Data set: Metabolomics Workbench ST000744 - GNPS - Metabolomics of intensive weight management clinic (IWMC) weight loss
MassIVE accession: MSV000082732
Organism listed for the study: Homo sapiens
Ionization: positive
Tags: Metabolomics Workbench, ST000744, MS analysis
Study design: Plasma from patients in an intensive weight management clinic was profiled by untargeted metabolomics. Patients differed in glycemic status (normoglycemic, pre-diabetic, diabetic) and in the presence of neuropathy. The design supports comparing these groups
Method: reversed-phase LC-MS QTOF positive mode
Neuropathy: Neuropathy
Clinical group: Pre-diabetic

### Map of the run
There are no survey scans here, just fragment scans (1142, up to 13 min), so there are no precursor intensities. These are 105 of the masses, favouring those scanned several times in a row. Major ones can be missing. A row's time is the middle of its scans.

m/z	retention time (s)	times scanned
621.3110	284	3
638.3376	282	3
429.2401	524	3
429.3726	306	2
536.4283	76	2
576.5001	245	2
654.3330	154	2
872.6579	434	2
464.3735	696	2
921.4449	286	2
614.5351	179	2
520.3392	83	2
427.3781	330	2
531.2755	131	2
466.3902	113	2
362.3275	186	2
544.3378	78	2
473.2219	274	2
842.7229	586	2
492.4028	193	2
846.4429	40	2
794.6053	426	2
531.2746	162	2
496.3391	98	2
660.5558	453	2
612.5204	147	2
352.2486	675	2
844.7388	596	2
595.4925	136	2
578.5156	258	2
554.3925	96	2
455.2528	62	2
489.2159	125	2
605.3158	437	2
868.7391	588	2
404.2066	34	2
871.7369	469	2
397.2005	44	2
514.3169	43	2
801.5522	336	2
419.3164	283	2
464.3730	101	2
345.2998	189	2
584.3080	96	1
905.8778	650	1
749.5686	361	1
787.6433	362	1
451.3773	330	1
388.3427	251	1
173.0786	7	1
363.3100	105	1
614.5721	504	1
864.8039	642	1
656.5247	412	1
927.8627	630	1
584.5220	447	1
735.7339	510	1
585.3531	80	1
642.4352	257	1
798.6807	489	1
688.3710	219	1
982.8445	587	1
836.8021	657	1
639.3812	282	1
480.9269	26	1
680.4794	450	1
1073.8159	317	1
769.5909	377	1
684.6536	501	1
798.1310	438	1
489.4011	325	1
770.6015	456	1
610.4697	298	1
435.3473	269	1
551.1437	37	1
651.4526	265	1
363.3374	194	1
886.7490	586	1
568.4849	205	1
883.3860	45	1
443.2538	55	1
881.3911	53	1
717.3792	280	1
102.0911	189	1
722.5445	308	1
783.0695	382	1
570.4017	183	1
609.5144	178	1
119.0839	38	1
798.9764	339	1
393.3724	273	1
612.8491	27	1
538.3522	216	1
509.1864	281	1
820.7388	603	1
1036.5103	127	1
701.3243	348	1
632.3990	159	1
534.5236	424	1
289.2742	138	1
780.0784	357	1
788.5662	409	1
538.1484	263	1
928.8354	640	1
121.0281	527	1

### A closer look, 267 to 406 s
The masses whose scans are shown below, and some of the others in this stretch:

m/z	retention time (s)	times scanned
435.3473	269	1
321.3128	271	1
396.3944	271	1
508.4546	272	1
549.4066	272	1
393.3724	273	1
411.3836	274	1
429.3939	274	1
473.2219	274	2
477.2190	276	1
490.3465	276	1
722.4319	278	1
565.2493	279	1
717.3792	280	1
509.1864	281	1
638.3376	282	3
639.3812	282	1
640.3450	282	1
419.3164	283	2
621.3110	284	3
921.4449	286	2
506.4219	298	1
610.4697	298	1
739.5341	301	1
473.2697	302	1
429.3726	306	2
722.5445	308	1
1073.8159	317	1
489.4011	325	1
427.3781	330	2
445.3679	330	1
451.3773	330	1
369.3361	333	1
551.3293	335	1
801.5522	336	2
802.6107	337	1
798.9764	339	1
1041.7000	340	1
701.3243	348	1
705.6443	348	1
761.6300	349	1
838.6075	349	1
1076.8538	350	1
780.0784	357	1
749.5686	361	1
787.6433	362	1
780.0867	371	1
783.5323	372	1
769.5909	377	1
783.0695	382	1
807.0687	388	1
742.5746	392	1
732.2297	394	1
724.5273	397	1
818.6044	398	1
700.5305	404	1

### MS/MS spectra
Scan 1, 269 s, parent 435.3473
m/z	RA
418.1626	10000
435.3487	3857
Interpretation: Tentative composition C27H47O4+. A better scan would help confirm this. Some main peaks are unassigned, so the spectrum may be mixed.

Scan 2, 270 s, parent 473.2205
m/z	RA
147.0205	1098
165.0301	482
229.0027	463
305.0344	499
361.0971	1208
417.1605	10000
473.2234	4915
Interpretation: Formula candidates: C23H39O6P2+, score 0.13. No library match.

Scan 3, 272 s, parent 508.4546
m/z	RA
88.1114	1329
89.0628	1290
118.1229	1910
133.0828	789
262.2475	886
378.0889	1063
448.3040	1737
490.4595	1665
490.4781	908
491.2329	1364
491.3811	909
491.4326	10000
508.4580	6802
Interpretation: Likely formula C28H58O6 ([M+NH4]+, ion C28H62NO6+). A better scan would help confirm this. (p = 0.74).
Ranked candidates for C28H58O6 [M+NH4]+:
  0.39 2-[2-[2-[2-(2-octadecoxyethoxy)ethoxy]ethoxy]ethoxy]ethanol, CCCCCCCCCCCCCCCCCCOCCOCCOCCOCCOCCO
  0.61 other
Fragment ions:
  491.4326 C28H59O6+ (NH3 lost)
  508.4580 precursor

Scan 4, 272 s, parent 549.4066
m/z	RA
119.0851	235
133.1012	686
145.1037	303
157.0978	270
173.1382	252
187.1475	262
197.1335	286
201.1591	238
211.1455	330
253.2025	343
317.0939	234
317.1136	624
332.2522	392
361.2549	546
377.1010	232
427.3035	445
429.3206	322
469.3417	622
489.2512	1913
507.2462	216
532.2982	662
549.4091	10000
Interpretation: Low-mass fragments fit 133.1012 C10H13+, 119.0851 C9H11+. No formula scored well. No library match.

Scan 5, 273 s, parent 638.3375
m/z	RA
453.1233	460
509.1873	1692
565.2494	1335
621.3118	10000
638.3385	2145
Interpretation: Tentative composition C33H54NO7P2+. (p = 0.59).
Ranked candidates for C33H50O7P2 [M+NH4]+:
  0.39 CC(C)(C)c1ccc(OP2OCC3(CO2)COP(=O)(Oc2ccc(C(C)(C)C)cc2C(C)(C)C)OC3)c(C(C)(C)C)c1
  0.61 other
Fragment ions:
  453.1233 C21H27O7P2+
  509.1873 C25H35O7P2+
  565.2494 C29H43O7P2+ (C4H11N lost)
  621.3118 C33H51O7P2+ (NH3 lost)
  638.3385 precursor

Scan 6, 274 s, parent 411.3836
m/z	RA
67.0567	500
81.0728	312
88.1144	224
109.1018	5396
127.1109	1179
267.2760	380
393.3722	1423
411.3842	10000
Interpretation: Composition C26H51O3+; not identified further. (p = 0.96). Class: Fatty Acyls. A better scan would help confirm this.
Fragment ions:
  109.1018 C8H13+
  127.1109 C8H15O+
  393.3722 C26H49O2+ (H2O lost)
  411.3842 precursor

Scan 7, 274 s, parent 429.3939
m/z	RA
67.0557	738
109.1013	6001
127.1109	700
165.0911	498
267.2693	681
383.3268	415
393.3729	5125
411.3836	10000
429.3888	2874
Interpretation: Likely formula C26H52O4 ([M+H]+, ion C26H53O4+). (p = 0.99). Class: Fatty Acyls.
Fragment ions:
  109.1013 C8H13+
  127.1109 C8H15O+
  267.2693 C18H35O+
  393.3729 C26H49O2+ (2 H2O lost)
  411.3836 C26H51O3+ (H2O lost)
  429.3888 precursor

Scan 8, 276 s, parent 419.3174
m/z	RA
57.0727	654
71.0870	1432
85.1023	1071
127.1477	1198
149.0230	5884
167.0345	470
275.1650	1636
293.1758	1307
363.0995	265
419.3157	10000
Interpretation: [M+H]+ of C26H42O4; probably Diisononyl phthalate, CC(C)CCCCCCOC(=O)c1ccccc1C(=O)OCCCCCCC(C)C or a near isomer. (p = 0.76). Class: Benzene and substituted derivatives.
Fragment ions:
  127.1477 C9H19+
  149.0230 C8H5O3+
  167.0345 C8H7O4+
  275.1650 C17H23O3+
  293.1758 C17H25O4+
  419.3157 precursor

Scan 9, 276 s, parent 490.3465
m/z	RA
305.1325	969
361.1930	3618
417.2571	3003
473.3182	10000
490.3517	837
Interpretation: Tentative composition C29H49NO3P+. (p = 0.78). Class: Benzene and substituted derivatives.
Fragment ions:
  361.1930 C21H30O3P+
  417.2571 C25H38O3P+ (C4H11N lost)
  473.3182 C29H46O3P+ (NH3 lost)

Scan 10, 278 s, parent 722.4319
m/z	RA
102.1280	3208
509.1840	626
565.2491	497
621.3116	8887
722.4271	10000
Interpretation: Low-mass fragments fit 102.1280 C6H16N+. Formula candidates: C35H64NO14+, score 0.34. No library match.

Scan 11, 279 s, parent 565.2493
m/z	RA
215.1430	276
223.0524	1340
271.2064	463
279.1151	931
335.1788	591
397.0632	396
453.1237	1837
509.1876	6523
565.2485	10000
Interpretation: Tentative composition C29H43O7P2+. (p = 0.58).
Fragment ions:
  215.1430 C15H19O+
  223.0524 C11H12O3P+
  271.2064 C19H27O+
  453.1237 C21H27O7P2+
  509.1876 C25H35O7P2+ (C4H8 lost)
  565.2485 precursor

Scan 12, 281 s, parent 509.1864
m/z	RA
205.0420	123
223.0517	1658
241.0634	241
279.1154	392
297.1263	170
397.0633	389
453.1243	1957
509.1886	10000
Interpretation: Likely metal adduct ion. (p = 0.66)

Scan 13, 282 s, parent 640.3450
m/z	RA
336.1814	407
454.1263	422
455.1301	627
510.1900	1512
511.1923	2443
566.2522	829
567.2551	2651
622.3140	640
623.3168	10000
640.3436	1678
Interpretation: Losses from the precursor: NH3 to 623.3168. No formula scored well. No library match.

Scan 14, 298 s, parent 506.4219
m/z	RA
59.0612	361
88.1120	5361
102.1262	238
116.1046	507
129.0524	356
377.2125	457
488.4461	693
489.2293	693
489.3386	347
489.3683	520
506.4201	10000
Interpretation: Low-mass fragments fit 88.1120 C5H14N+, 59.0612 C2H7N2+. No formula scored well. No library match.

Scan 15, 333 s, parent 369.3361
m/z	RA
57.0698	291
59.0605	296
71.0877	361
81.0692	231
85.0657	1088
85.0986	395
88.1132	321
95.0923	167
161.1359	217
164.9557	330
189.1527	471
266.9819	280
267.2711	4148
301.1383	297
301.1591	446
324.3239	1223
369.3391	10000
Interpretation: Low-mass fragments fit 85.0657 C5H9O+, 81.0692 C6H9+, 59.0605 C2H7N2+, 57.0698 C4H9+. No formula scored well. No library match.

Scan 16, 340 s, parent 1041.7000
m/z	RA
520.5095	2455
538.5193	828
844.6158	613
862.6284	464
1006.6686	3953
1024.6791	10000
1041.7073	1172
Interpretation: Likely formula C52H97NO18 ([M+NH4]+, ion C52H101N2O18+). (p = 0.98). Class: Sphingolipids.
Fragment ions:
  844.6158 C46H86NO12+
  862.6284 C46H88NO13+
  1006.6686 C52H96NO17+ (H2O + NH3 lost)
  1024.6791 C52H98NO18+ (NH3 lost)
  1041.7073 precursor

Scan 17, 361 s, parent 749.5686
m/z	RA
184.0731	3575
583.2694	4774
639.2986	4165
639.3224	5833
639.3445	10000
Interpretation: Tentative composition C44H79NO6P+. The selected precursor is its M+1 isotope peak.

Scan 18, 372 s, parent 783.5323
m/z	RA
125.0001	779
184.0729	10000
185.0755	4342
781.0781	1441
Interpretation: Probably PC 34:6;O, C42H72NO9P, as [M+NH4]+. (p = 0.74).
Fragment ions:
  125.0001 C2H6O4P+
  184.0729 C5H15NO4P+

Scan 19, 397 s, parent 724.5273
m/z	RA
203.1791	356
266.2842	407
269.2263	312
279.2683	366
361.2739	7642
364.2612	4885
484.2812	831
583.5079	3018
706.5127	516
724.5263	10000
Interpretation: A weak lead: PE O-36:5, C41H74NO7P, [M+H]+. (p = 0.59).
Fragment ions:
  203.1791 C15H23+
  266.2842 C18H36N+
  269.2263 C20H29+
  279.2683 C19H35O+
  361.2739 C23H37O3+
  484.2812 C25H43NO6P+
  583.5079 C39H67O3+
  706.5127 C41H73NO6P+ (H2O lost)
  724.5263 precursor

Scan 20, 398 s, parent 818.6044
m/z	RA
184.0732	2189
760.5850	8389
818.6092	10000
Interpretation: Tentative composition C48H85NO7P+. A better scan would help confirm this.

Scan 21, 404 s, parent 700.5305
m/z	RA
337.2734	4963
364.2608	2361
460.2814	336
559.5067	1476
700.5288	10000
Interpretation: A weak lead: PE O-34:3, C39H74NO7P, [M+H]+. (p = 0.58).
Fragment ions:
  337.2734 C21H37O3+
  364.2608 C18H39NO4P+
  460.2814 C23H43NO6P+
  559.5067 C37H67O3+
  700.5288 precursor

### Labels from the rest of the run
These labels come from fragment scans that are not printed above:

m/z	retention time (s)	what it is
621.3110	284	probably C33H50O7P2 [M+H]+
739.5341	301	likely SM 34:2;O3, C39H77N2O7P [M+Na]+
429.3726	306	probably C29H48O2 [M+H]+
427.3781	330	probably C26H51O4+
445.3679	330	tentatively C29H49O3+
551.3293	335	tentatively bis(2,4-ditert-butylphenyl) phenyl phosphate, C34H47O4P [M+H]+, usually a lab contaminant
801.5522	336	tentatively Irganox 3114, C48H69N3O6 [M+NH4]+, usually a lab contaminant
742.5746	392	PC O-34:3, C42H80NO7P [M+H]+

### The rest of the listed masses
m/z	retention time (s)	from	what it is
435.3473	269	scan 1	tentatively C27H47O4+ (the spectrum may be mixed)
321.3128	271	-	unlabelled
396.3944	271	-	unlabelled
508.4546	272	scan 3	probably C28H58O6 [M+NH4]+
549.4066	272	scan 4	unlabelled
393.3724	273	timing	probably [M+H-2H2O]+ of the molecule that gives 429.3939 (C26H52O4)
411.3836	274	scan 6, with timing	probably [M+H-H2O]+ of the molecule that gives 429.3939 (C26H52O4)
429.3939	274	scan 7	probably C26H52O4 [M+H]+
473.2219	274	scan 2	unlabelled
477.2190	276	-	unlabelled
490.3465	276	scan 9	tentatively C29H49NO3P+
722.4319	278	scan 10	unlabelled
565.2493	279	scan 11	tentatively C29H43O7P2+
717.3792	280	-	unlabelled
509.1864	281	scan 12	probably a metal adduct ion
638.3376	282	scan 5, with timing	probably [M+NH4]+ of the molecule that gives 621.3110 (C33H50O7P2)
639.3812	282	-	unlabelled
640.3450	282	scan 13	unlabelled
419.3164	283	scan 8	likely Diisononyl phthalate or an isomer, C26H42O4 [M+H]+, usually a lab contaminant
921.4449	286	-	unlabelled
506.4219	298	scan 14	unlabelled
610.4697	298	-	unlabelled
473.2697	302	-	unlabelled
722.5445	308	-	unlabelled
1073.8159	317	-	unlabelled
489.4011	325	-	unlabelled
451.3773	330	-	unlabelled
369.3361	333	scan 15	unlabelled
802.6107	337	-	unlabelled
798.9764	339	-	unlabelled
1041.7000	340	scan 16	probably C52H97NO18 [M+NH4]+
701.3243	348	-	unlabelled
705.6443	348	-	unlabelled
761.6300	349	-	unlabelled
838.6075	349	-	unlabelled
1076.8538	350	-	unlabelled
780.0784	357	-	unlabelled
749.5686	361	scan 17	perhaps an isotope peak of C44H79NO6P+
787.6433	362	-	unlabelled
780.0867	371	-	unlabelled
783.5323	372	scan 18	likely PC 34:6;O, C42H72NO9P [M+NH4]+
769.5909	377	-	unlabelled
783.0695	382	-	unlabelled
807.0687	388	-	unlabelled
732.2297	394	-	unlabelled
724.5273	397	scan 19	tentatively PE O-36:5, C41H74NO7P [M+H]+
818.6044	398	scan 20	tentatively C48H85NO7P+
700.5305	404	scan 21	tentatively PE O-34:3, C39H74NO7P [M+H]+

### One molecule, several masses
- At 274 s, 3 masses probably come from one molecule, C26H52O4: 429.3939 [M+H]+, 411.3836 [M+H-H2O]+ and 393.3724 [M+H-2H2O]+.
- At 284 s, 2 masses probably come from one molecule, C33H50O7P2: 621.3110 [M+H]+ and 638.3376 [M+NH4]+.